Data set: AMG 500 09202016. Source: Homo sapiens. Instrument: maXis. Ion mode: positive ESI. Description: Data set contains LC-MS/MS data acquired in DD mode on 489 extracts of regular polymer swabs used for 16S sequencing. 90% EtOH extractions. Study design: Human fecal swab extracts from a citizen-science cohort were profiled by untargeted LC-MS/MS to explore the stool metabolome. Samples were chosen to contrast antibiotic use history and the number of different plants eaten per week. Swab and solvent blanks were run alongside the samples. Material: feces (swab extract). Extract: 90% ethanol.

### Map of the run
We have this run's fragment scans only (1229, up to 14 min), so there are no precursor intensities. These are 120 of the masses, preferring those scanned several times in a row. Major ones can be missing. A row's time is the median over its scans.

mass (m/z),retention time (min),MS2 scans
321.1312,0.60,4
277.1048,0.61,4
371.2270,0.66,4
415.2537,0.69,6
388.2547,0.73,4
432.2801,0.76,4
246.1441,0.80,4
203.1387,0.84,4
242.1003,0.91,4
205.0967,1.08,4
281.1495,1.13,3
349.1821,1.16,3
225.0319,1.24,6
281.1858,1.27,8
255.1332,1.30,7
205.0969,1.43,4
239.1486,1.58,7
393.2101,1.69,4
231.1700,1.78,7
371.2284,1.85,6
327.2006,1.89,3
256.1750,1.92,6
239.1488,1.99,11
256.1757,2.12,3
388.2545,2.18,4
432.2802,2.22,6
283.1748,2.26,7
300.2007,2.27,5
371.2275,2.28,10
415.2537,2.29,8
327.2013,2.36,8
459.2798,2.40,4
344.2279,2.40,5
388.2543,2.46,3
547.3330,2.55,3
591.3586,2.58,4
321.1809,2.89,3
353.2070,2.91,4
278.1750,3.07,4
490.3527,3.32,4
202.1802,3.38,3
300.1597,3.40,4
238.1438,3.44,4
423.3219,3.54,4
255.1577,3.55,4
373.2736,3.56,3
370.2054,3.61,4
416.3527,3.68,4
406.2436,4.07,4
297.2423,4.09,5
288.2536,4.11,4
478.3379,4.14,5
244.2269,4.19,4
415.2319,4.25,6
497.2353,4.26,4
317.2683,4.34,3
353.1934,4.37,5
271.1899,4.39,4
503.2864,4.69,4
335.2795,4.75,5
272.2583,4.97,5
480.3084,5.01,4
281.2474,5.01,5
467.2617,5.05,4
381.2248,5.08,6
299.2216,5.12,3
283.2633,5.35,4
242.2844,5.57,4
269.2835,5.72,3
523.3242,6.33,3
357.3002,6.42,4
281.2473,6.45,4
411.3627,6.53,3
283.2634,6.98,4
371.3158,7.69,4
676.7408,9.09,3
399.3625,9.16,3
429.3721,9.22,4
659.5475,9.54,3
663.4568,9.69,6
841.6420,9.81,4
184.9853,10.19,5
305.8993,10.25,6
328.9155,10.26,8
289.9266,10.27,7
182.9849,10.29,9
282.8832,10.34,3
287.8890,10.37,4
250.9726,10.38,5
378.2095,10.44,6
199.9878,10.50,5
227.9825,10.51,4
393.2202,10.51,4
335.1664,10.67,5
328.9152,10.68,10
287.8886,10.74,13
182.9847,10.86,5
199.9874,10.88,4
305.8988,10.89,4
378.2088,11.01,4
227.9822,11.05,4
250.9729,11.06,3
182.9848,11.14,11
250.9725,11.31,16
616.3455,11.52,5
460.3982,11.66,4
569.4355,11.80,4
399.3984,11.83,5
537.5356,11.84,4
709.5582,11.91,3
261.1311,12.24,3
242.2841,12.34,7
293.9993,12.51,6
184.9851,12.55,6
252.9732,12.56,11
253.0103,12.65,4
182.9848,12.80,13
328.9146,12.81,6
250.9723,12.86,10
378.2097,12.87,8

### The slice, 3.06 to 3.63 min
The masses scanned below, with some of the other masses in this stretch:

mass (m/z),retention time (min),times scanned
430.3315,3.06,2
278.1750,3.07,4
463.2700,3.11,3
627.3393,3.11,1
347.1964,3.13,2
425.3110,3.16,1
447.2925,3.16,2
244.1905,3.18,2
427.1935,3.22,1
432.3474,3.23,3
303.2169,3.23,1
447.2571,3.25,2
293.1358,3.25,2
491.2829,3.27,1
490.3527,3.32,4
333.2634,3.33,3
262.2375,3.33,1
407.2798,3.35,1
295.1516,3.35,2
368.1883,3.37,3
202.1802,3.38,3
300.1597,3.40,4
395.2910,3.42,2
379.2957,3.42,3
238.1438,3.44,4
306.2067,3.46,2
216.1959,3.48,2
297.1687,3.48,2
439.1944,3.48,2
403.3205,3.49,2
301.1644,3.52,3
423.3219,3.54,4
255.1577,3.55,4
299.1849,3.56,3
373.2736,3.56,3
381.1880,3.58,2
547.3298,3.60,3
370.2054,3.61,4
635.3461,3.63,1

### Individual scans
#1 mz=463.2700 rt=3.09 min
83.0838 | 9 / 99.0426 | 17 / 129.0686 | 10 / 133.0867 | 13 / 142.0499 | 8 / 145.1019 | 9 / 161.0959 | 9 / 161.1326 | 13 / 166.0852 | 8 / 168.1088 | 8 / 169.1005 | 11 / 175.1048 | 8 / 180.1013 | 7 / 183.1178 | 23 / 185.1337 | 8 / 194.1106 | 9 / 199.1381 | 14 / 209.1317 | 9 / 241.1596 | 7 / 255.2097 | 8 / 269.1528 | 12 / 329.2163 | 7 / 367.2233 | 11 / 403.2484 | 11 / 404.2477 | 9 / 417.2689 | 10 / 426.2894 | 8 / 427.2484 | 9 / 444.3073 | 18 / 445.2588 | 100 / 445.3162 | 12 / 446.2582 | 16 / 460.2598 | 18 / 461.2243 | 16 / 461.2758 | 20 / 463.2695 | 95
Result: Tentative composition C26H39O7+. A better scan would help confirm this.

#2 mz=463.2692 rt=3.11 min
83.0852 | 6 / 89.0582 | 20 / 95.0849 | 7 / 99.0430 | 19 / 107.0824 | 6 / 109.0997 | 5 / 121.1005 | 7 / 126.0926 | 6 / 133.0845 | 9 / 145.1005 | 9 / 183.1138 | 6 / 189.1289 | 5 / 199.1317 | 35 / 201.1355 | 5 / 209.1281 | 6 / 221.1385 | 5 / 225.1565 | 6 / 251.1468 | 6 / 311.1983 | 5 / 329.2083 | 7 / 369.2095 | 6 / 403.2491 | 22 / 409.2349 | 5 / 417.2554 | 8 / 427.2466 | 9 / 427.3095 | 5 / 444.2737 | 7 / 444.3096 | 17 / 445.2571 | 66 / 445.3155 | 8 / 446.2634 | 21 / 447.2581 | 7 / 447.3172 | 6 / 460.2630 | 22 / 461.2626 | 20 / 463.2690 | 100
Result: Tentative composition C26H39O7+.
Peaks: 83.0852: C6H11+; 95.0849: C7H11+; 99.0430: C5H7O2+; 109.0997: C8H13+; 121.1005: C9H13+; 145.1005: C11H13+; 199.1317: C11H19O3+; 251.1468: C11H23O6+; 311.1983: C21H27O2+; 329.2083: C21H29O3+; 409.2349: C26H33O4+; 427.2466: C26H35O5+; 445.2571: C26H37O6+

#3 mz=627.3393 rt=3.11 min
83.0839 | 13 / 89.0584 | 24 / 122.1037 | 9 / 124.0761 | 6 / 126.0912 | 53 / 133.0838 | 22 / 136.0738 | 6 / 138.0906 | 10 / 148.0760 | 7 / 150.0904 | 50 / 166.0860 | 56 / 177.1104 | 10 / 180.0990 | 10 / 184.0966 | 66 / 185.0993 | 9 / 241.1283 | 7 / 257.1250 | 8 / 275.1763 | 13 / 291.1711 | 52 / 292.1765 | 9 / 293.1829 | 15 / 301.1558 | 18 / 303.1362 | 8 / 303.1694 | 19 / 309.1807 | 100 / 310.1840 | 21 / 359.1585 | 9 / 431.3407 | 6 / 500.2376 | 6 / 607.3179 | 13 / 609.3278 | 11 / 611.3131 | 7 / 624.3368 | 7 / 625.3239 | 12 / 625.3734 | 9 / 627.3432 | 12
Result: Tentative composition C33H47N4O8+.
Peaks: 124.0761: C7H10NO+; 126.0912: C7H12NO+; 138.0906: C8H12NO+; 148.0760: C9H10NO+; 150.0904: C9H12NO+; 166.0860: C9H12NO2+; 184.0966: C9H14NO3+; 241.1283: C10H17N4O3+; 291.1711: C19H21N3+•; 301.1558: C20H19N3+•; 303.1362: C21H19O2+; 303.1694: C17H23N2O3+; 309.1807: C16H25N2O4+; 359.1585: C19H23N2O5+; 431.3407: C30H43N2+; 500.2376: C26H34N3O7+; 609.3278: C33H45N4O7+; 627.3432: C33H47N4O8+ precursor

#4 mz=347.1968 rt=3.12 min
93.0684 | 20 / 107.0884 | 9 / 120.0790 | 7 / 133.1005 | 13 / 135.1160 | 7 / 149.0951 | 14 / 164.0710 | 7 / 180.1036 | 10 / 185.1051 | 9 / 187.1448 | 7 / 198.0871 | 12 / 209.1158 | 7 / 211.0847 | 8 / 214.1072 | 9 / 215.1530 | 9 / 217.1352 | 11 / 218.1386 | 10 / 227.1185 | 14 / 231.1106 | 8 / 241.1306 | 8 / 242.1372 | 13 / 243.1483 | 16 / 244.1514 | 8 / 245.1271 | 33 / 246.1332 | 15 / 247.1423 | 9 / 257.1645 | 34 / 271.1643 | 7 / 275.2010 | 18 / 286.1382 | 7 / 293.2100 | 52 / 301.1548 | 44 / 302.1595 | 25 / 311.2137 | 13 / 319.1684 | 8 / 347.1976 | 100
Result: Precursor loses C2H6O to 301.1548, C5H8O4 to 215.1530. Low-mass fragments fit 135.1160 C10H15+, 133.1005 C10H13+. No confident formula. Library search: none.

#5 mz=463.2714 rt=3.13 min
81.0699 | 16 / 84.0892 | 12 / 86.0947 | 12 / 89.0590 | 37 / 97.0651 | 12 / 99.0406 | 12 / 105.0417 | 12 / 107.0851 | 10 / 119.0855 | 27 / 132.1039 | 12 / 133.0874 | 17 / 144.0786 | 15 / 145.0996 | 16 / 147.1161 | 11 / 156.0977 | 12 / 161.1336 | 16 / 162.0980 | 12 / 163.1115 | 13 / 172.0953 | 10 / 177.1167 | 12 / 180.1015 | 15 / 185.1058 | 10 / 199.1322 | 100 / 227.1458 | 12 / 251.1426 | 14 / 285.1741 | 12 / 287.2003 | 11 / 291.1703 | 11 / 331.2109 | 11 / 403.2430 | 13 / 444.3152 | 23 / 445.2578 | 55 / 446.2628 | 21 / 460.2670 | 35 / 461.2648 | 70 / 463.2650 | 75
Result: Precursor loses H2O to 445.2578. Low-mass fragments fit 163.1115 C11H15O+, 147.1161 C11H15+, 119.0855 C9H11+, 107.0851 C8H11+, 97.0651 C6H9O+, 89.0590 C4H9O2+, 81.0699 C6H9+. No confident formula. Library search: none.

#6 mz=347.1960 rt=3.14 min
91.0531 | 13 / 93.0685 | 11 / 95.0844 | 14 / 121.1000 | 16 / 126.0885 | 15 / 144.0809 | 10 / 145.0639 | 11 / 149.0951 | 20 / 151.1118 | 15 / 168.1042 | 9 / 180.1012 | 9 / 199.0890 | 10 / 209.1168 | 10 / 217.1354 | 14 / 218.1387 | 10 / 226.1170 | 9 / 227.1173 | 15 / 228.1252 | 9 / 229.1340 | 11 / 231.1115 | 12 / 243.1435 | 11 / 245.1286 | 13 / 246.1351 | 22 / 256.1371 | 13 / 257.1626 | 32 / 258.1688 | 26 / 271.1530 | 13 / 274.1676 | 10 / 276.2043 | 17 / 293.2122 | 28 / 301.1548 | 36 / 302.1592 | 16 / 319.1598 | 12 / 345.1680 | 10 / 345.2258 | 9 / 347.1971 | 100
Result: Low-mass fragments fit 121.1000 C9H13+, 95.0844 C7H11+, 91.0531 C7H7+. No confident formula. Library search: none.

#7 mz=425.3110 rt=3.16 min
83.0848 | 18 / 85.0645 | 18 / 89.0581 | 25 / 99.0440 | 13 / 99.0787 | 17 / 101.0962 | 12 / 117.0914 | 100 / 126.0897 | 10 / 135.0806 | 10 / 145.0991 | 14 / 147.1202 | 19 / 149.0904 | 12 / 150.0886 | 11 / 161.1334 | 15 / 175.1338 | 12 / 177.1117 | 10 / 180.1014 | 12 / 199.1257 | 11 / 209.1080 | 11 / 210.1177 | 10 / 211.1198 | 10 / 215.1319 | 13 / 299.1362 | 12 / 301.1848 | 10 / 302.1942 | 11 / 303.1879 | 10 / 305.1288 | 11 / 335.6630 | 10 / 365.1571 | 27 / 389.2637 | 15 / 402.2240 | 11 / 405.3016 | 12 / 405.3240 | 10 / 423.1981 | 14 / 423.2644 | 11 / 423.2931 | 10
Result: Likely PPG (7), CC(O)COC(C)COC(C)COC(C)COC(C)COC(C)COC(C)CO (C21H44O8, [M+H]+).

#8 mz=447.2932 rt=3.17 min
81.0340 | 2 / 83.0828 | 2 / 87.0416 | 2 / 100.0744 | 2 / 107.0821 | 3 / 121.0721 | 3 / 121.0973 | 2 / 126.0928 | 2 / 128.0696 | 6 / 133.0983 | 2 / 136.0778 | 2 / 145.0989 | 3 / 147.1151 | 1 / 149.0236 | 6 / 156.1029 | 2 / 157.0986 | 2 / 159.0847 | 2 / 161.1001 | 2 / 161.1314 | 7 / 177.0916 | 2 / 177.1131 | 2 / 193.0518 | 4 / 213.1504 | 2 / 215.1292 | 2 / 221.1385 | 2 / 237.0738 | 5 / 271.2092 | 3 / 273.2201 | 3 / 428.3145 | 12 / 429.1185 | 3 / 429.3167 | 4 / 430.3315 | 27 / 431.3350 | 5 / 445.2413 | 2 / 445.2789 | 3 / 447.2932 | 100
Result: Appears at about the same time as scan 7, and together they fit one molecule, C21H44O8, as [M+H]+ there and [M+Na]+ here. That would make the ion C21H44NaO8+.

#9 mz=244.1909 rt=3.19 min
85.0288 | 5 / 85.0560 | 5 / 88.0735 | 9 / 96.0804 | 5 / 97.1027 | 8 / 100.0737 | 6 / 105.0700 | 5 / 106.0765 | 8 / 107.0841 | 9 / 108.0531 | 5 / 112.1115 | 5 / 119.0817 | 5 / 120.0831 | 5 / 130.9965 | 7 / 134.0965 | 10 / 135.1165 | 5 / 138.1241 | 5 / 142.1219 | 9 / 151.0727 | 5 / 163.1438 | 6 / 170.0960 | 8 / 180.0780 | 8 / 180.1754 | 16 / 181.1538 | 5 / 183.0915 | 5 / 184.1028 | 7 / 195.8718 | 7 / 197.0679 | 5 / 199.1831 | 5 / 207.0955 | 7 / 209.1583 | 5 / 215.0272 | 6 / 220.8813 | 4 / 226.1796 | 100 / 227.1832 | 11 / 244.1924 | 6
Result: Tentatively N-Undecanoylglycine, CCCCCCCCCCC(=O)NCC(=O)O or a related isomer (C13H25NO3, [M+H]+).
Peaks: 85.0288: C4H5O2+; 96.0804: C6H10N+; 105.0700: C8H9+; 107.0841: C8H11+; 112.1115: C7H14N+; 134.0965: C9H12N+; 135.1165: C10H15+; 142.1219: C8H16NO+; 226.1796: C13H24NO2+; 244.1924: C13H26NO3+ precursor

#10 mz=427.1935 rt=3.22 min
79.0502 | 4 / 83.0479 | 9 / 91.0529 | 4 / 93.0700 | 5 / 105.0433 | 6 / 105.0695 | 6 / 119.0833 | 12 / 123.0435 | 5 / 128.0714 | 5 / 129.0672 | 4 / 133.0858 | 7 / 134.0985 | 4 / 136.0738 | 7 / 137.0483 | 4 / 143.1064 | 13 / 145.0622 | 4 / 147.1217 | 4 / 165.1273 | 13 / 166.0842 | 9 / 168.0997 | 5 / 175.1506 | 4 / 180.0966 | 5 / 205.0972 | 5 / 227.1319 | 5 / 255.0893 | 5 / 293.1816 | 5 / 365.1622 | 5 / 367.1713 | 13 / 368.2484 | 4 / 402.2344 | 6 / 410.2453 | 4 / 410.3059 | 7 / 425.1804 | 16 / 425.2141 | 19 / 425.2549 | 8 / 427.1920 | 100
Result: Precursor loses C2H4O2 to 367.1713. Low-mass fragments fit 165.1273 C11H17O+, 143.1064 C8H15O2+, 133.0858 C6H13O3+, 123.0435 C7H7O2+, 105.0695 C8H9+, 93.0700 C7H9+. No confident formula. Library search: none.

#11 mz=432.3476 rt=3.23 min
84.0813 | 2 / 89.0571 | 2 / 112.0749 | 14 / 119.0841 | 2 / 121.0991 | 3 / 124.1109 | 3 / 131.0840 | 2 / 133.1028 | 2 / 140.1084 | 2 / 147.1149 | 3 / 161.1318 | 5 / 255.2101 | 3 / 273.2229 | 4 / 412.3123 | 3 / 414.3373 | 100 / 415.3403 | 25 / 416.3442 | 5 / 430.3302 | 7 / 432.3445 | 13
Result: Ion formula C27H46NO3+; adduct and structure open. A better scan would help confirm this.

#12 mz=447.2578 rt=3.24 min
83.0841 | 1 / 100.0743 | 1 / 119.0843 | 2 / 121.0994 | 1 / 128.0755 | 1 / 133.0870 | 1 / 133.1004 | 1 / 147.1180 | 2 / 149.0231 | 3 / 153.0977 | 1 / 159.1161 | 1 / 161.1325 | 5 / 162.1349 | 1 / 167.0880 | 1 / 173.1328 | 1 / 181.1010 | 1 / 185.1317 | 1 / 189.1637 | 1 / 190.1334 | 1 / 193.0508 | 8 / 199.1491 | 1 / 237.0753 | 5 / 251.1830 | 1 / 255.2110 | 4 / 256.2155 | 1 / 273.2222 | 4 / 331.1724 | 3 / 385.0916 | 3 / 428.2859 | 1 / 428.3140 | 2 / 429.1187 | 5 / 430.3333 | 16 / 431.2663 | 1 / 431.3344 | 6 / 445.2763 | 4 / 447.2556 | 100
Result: Low-mass fragments fit 161.1325 C12H17+, 159.1161 C12H15+, 133.1004 C10H13+, 119.0843 C9H11+. No confident formula. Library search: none.

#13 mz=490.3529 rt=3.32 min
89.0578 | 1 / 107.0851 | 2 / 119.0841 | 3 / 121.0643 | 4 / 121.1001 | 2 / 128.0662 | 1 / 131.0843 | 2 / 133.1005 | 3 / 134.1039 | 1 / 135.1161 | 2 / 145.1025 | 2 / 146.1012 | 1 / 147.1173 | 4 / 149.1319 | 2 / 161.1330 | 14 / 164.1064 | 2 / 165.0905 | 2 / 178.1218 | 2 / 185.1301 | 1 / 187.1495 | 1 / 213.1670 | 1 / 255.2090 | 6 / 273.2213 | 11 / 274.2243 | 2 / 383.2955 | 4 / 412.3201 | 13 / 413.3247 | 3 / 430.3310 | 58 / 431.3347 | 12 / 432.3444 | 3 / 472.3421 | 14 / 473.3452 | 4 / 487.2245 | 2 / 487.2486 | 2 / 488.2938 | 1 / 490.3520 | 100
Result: C29H48NO5+; most likely C29H47NO5 as [M+H]+. No structure assigned. Class: Steroids and steroid derivatives.
Peaks: 119.0841: C9H11+; 121.0643: C8H9O+; 121.1001: C9H13+; 133.1005: C10H13+; 255.2090: C19H27+; 273.2213: C19H29O+; 412.3201: C27H42NO2+; 430.3310: C27H44NO3+; 432.3444: C27H46NO3+; 472.3421: C29H46NO4+; 490.3520: C29H48NO5+ precursor
Structure candidates for C29H47NO5 [M+H]+, most likely first: CC(=O)OC1CC(CO)CNC12OC1CC3C4CCC5CC(O)CCC5(C)C4CCC3(C)C1C2C (in silico) 0.15; CC(=O)OC1CCC2(C)C(CCC3C2CCC2(C)C3CC3OC4(NCC(CO)CC4O)C(C)C32)C1 (in silico) 0.03; something else 0.82

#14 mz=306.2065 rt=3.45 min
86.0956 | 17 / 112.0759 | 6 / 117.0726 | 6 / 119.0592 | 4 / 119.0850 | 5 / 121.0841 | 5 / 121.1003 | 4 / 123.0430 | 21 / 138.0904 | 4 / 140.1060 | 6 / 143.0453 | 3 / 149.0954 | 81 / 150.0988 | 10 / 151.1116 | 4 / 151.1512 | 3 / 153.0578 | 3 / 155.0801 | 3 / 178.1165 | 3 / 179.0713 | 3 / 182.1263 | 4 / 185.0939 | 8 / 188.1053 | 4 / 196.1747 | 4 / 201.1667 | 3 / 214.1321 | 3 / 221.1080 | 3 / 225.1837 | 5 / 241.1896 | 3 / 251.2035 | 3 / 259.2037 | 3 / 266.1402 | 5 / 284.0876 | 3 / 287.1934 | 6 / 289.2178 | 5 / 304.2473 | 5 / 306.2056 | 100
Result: C18H28NO3+; most likely C18H27NO3 as [M+H]+. No structure assigned.
Peaks: 86.0956: C5H12N+; 112.0759: C6H10NO+; 119.0850: C9H11+; 121.1003: C9H13+; 123.0430: C7H7O2+; 138.0904: C8H12NO+; 140.1060: C8H14NO+; 149.0954: C10H13O+; 151.1116: C10H15O+; 188.1053: C12H14NO+; 225.1837: C14H25O2+; 306.2056: C18H28NO3+ precursor

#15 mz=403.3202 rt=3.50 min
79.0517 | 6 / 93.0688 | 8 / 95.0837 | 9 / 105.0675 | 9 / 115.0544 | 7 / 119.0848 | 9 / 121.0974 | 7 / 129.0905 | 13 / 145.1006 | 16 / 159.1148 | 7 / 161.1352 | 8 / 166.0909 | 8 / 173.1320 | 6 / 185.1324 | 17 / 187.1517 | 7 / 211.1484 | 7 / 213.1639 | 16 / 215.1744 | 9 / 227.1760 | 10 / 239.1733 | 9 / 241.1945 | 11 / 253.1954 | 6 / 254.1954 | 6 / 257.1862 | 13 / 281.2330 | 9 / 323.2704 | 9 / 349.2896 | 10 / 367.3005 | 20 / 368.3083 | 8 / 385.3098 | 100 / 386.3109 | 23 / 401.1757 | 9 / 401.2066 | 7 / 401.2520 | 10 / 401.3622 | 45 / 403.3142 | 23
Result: Ion formula C26H43O3+; adduct and structure open. A better scan would help confirm this.
Peaks: 93.0688: C7H9+; 115.0544: C9H7+; 119.0848: C9H11+; 129.0905: C7H13O2+; 145.1006: C11H13+; 173.1320: C13H17+; 185.1324: C14H17+; 241.1945: C18H25+; 323.2704: C24H35+; 385.3098: C26H41O2+; 403.3142: C26H43O3+ precursor

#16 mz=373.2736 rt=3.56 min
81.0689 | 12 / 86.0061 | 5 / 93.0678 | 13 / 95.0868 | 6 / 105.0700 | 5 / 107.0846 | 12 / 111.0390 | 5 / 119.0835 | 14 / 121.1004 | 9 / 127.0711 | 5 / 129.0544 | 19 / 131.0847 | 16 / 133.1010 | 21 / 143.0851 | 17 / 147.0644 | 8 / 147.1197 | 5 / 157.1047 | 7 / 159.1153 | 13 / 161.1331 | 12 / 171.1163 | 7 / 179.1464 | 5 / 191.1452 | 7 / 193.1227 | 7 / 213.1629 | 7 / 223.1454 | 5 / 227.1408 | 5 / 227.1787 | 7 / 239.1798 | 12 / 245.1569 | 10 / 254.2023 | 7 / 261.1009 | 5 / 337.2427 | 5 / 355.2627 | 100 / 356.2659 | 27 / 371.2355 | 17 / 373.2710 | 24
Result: Ion formula C24H37O3+; adduct and structure open.
Peaks: 81.0689: C6H9+; 105.0700: C8H9+; 107.0846: C8H11+; 121.1004: C9H13+; 129.0544: C6H9O3+; 131.0847: C10H11+; 133.1010: C10H13+; 143.0851: C11H11+; 159.1153: C12H15+; 171.1163: C13H15+; 213.1629: C16H21+; 227.1787: C17H23+; 355.2627: C24H35O2+; 373.2710: C24H37O3+ precursor

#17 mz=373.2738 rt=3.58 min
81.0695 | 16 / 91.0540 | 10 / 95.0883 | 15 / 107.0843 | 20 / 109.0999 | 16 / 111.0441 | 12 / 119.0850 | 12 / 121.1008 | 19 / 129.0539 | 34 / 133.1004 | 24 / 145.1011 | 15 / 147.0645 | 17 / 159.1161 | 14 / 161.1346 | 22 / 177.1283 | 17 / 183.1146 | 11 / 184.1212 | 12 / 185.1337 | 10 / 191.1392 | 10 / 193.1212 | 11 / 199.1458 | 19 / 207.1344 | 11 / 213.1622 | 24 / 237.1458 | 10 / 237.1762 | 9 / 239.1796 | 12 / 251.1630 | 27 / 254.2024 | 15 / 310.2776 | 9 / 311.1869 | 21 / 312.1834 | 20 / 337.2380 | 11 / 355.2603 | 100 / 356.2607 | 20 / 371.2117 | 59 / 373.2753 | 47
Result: Ion formula C24H37O3+; adduct and structure open.
Peaks: 81.0695: C6H9+; 91.0540: C7H7+; 107.0843: C8H11+; 109.0999: C8H13+; 111.0441: C6H7O2+; 119.0850: C9H11+; 121.1008: C9H13+; 129.0539: C6H9O3+; 133.1004: C10H13+; 145.1011: C11H13+; 159.1161: C12H15+; 193.1212: C12H17O2+; 213.1622: C16H21+; 251.1630: C15H23O3+; 254.2024: C19H26+•; 355.2603: C24H35O2+; 373.2753: C24H37O3+ precursor

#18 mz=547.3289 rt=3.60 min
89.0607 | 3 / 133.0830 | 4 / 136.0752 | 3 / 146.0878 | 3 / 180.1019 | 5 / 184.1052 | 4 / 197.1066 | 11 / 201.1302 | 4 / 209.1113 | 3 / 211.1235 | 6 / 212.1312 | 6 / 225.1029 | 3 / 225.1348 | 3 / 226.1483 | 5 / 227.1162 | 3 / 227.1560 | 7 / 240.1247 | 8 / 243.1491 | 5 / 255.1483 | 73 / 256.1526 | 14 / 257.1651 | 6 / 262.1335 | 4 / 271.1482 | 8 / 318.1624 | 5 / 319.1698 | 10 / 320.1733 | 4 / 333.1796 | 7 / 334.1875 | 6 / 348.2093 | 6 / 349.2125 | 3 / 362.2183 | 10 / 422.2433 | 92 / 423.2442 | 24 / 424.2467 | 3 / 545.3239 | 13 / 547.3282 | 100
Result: C32H43N4O4+; most likely C32H42N4O4 as [M+H]+. No structure assigned.
Peaks: 180.1019: C10H14NO2+; 197.1066: C13H13N2+; 243.1491: C15H19N2O+; 255.1483: C16H19N2O+; 262.1335: C17H16N3+; 271.1482: C21H19+; 333.1796: C18H25N2O4+; 362.2183: C20H30N2O4+•

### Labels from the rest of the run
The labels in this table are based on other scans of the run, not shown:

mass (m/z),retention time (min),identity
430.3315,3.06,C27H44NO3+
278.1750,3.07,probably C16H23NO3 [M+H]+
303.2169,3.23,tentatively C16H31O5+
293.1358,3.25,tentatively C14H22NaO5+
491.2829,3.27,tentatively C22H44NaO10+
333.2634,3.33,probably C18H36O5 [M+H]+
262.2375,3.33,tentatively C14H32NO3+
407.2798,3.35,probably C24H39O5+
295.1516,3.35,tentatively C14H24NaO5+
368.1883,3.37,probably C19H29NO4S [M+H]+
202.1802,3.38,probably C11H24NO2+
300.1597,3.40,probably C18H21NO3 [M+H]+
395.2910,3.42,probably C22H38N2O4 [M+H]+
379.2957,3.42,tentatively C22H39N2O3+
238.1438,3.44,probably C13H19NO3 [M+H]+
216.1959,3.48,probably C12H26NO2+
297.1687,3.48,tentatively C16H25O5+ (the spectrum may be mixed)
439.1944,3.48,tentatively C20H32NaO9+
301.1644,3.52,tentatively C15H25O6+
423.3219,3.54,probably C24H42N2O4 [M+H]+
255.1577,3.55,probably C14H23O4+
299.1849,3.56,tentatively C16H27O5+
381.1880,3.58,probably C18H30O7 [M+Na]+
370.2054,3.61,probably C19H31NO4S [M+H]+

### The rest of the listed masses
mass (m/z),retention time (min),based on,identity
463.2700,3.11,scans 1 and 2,tentatively C26H39O7+
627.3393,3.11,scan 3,tentatively C33H47N4O8+
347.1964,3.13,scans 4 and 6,no label
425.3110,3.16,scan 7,"likely PPG (7), C21H44O8 [M+H]+, usually a lab contaminant"
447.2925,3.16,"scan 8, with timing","probably [M+Na]+ of the molecule that gives 425.3110 (likely PPG (7)), usually a lab contaminant"
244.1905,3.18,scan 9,"tentatively N-Undecanoylglycine or an isomer, C13H25NO3 [M+H]+"
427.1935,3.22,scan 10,no label
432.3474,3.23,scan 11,probably C27H46NO3+
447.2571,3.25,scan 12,no label
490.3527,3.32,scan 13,probably C29H47NO5 [M+H]+
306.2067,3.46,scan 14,probably C18H27NO3 [M+H]+
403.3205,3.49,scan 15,probably C26H43O3+
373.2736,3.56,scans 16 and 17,C24H37O3+
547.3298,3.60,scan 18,probably C32H42N4O4 [M+H]+
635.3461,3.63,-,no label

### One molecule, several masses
- At 3.16 min, 2 masses probably come from one molecule, likely PPG (7) (C21H44O8), usually a lab contaminant: 425.3110 [M+H]+ and 447.2925 [M+Na]+.